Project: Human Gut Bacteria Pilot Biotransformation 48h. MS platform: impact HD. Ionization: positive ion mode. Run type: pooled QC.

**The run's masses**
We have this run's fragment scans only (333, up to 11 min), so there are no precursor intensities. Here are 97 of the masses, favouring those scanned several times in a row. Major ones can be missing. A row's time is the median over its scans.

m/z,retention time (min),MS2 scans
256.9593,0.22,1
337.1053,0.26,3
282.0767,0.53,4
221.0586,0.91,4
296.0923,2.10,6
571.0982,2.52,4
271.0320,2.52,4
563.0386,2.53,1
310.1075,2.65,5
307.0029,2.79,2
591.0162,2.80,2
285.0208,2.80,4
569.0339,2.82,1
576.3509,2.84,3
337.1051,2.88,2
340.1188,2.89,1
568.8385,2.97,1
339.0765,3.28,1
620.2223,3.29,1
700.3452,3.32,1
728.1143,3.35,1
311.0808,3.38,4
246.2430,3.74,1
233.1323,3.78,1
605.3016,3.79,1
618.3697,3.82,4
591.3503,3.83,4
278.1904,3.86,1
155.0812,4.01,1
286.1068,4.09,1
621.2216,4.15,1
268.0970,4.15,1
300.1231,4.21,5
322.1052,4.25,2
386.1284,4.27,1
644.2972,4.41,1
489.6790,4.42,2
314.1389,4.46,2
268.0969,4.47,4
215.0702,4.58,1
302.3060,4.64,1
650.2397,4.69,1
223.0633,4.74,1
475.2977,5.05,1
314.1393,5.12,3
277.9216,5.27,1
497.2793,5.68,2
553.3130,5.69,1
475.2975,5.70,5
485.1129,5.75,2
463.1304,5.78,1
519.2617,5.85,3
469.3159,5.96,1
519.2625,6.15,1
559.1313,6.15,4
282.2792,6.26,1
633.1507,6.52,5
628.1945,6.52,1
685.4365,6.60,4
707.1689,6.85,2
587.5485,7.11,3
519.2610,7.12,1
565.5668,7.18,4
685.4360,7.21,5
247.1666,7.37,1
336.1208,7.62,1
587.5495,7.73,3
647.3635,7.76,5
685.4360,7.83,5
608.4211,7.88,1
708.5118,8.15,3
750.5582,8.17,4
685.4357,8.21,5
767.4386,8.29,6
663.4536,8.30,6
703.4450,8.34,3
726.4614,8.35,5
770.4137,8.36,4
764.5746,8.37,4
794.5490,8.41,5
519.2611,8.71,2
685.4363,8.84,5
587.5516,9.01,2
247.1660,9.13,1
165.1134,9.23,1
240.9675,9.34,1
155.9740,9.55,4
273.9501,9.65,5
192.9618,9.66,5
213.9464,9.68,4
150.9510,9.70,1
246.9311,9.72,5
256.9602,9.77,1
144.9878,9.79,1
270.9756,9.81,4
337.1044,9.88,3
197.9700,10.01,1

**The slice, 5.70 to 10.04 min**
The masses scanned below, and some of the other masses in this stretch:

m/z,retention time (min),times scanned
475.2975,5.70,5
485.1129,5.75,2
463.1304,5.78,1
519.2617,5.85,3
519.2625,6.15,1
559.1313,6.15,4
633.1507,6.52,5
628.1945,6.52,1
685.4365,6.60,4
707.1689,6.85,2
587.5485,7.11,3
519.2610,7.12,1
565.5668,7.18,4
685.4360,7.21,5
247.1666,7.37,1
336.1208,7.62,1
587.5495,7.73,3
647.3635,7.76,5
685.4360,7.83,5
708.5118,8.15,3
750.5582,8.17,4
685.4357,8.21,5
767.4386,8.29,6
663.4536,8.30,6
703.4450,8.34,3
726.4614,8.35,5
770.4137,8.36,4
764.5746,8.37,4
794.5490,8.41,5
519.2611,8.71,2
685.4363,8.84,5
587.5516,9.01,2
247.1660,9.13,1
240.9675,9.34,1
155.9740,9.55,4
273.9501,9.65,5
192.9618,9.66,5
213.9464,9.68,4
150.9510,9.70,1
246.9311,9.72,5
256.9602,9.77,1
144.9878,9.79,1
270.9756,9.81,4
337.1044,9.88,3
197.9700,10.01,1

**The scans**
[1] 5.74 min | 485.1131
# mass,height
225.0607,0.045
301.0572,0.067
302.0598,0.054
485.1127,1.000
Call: Ion formula C23H21F3N2NaO3S+; adduct and structure open. Another ion of the same compound would help confirm this.
Peaks:
- 225.0607 = C9H9F3N2Na+
- 485.1127 = precursor

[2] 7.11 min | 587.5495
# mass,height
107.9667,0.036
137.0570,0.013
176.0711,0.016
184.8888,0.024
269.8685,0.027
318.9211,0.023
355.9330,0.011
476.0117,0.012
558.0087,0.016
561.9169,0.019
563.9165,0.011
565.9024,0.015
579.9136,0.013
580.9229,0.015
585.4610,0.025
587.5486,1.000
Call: Ion formula C36H72N2NaO2+; adduct and structure open. Another ion of the same compound would help confirm this.

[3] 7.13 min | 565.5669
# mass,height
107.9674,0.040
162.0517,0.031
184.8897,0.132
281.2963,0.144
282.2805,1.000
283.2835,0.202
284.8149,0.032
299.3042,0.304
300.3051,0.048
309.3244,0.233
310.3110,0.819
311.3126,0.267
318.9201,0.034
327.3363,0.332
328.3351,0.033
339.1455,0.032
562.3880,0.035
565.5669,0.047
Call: Likely N-[2-(hexadecanoylamino)ethyl]octadecanamide, CCCCCCCCCCCCCCCCCC(=O)NCCNC(=O)CCCCCCCCCCCCCCC or a close isomer (C36H72N2O2, [M+H]+). Likely class: Fatty Acyls.
Peaks:
- 281.2963 = C18H37N2+
- 282.2805 = C18H36NO+
- 299.3042 = C18H39N2O+
- 310.3110 = C20H40NO+
- 327.3363 = C20H43N2O+
- 565.5669 = precursor

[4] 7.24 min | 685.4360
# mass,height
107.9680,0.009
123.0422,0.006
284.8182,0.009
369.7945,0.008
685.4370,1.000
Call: Likely siloxane background ion. A better scan would help confirm this.

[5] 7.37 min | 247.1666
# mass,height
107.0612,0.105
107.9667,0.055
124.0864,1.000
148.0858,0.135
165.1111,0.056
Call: Tentative composition C12H19N6+.
Peaks:
- 107.0612 = C6H7N2+ (loss of C6H12N4)
- 124.0864 = C6H10N3+ (loss of C6H9N3)

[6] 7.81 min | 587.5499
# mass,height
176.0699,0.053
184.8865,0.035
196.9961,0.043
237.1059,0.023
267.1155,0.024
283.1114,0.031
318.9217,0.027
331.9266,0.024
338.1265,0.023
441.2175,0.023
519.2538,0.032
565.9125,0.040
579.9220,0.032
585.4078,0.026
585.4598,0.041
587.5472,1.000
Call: Likely inorganic or metal-containing ion. A better scan would help confirm this.

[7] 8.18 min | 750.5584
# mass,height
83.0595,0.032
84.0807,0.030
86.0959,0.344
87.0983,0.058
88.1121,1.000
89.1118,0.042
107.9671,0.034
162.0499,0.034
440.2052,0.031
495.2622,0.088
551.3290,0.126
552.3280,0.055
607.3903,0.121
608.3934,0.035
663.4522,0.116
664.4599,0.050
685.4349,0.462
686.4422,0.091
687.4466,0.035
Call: No confident formula. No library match.

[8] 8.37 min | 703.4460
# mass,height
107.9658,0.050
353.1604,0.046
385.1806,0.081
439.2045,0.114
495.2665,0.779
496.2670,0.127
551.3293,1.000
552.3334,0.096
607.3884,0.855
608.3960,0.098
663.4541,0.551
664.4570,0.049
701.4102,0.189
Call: Tentative composition C42H65NaO5P+.

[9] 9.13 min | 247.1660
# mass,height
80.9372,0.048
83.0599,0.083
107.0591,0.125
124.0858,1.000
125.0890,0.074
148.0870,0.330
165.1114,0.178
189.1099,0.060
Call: Tentative composition C12H19N6+. A better scan would help confirm this.

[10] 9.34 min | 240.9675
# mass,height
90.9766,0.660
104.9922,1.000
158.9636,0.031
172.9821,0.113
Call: Reads as salt cluster ion (C4H5O6Na4+).

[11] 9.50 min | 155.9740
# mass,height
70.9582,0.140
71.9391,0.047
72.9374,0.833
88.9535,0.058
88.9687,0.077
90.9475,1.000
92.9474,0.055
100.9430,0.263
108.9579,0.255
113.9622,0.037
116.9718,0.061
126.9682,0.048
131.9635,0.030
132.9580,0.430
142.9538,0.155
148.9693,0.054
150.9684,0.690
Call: Likely inorganic or metal-containing ion.

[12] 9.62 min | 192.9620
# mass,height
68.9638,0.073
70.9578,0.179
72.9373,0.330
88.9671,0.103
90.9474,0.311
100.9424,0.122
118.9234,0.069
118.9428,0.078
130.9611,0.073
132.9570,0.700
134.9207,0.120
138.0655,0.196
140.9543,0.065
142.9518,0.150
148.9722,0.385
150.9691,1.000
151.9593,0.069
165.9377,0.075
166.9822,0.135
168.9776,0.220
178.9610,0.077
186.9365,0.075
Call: Likely inorganic or metal-containing ion.

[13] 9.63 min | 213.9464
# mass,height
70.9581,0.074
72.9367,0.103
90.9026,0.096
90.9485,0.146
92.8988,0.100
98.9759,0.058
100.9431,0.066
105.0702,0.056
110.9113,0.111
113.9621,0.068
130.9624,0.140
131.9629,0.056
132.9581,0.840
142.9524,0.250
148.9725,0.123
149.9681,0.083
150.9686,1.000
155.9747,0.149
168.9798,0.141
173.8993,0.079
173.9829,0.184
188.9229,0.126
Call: Likely inorganic or metal-containing ion.

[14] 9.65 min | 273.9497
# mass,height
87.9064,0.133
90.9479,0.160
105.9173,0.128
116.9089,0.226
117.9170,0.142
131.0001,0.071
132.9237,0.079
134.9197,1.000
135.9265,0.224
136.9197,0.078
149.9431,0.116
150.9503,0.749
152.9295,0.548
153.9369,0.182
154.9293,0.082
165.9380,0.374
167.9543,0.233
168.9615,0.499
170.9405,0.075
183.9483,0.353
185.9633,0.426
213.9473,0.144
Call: Likely inorganic or metal-containing ion.

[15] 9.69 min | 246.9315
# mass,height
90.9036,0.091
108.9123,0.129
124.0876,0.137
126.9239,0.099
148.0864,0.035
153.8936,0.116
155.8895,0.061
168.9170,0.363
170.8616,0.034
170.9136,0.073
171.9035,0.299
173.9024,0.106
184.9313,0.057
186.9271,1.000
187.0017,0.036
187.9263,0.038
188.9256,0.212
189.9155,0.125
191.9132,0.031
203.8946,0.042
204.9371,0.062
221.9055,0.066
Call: Likely inorganic or metal-containing ion.

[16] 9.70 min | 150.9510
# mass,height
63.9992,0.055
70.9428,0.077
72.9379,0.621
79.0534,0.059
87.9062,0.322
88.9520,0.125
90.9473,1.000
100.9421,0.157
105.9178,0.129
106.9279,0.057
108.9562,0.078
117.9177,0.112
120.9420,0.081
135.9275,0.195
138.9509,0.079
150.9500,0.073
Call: Likely inorganic or metal-containing ion.

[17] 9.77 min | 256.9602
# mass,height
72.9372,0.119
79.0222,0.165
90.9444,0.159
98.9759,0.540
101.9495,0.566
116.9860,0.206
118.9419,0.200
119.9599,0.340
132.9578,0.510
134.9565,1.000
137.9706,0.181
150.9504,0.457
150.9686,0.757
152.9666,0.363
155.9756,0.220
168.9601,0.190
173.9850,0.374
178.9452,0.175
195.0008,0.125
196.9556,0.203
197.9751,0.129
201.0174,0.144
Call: Likely inorganic or metal-containing ion.

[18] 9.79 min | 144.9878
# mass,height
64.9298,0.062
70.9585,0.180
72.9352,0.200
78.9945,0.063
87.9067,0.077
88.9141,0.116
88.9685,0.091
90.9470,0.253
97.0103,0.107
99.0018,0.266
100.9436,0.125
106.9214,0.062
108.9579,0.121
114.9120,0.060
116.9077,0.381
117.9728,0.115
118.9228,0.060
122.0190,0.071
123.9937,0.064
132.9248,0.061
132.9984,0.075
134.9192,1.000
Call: Likely inorganic or metal-containing ion.

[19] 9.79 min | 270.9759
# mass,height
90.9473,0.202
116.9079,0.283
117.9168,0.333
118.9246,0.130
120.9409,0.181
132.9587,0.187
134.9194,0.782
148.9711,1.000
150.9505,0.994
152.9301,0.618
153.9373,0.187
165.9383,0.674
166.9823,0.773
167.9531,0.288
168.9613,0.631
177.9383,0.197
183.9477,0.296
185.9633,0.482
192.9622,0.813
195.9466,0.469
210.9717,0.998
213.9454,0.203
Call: Likely inorganic or metal-containing ion.

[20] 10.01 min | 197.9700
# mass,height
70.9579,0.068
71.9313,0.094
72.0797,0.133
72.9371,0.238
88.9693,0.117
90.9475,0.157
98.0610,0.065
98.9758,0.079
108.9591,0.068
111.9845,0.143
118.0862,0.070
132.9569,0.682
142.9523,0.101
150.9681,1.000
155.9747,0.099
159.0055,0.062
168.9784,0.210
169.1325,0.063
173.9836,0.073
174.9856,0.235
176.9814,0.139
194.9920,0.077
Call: No confident formula. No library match.

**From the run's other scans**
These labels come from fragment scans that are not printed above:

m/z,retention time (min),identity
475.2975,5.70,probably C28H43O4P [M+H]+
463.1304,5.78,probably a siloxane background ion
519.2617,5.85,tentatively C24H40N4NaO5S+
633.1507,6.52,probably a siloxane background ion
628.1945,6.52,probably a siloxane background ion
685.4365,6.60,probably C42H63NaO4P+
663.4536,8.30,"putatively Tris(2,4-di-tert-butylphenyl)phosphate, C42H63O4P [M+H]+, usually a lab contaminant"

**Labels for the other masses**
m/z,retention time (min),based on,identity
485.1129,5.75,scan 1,probably C23H21F3N2NaO3S+
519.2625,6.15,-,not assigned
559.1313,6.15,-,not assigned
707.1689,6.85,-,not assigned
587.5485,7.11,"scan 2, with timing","probably [M+Na]+ of the molecule that gives 565.5668 (likely N-[2-(hexadecanoylamino)ethyl]octadecanamide or an isomer), usually a lab contaminant"
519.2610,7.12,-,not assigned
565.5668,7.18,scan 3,"likely N-[2-(hexadecanoylamino)ethyl]octadecanamide or an isomer, C36H72N2O2 [M+H]+, usually a lab contaminant"
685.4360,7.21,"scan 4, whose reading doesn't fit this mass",not assigned
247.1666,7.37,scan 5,tentatively C12H19N6+
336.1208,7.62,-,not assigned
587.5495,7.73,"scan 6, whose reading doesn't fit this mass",not assigned
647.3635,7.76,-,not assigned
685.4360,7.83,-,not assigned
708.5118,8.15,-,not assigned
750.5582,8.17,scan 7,not assigned
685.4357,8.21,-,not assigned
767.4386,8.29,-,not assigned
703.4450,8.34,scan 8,tentatively C42H65NaO5P+
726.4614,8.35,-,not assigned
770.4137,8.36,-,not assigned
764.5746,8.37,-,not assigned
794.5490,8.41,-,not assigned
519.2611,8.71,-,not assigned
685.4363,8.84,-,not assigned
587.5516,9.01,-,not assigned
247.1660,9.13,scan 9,tentatively C12H19N6+
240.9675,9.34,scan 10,probably a salt cluster ion
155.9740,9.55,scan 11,probably an inorganic or metal-containing ion
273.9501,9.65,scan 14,probably an inorganic or metal-containing ion
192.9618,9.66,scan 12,probably an inorganic or metal-containing ion
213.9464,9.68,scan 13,probably an inorganic or metal-containing ion
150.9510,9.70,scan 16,probably an inorganic or metal-containing ion
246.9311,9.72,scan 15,probably an inorganic or metal-containing ion
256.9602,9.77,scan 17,probably an inorganic or metal-containing ion
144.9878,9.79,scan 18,probably an inorganic or metal-containing ion
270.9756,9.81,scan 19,probably an inorganic or metal-containing ion
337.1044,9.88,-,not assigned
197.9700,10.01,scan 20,not assigned

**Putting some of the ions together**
- At 7.18 min, 2 masses probably come from one molecule, likely N-[2-(hexadecanoylamino)ethyl]octadecanamide or an isomer (C36H72N2O2), usually a lab contaminant: 565.5668 [M+H]+ and 587.5485 [M+Na]+.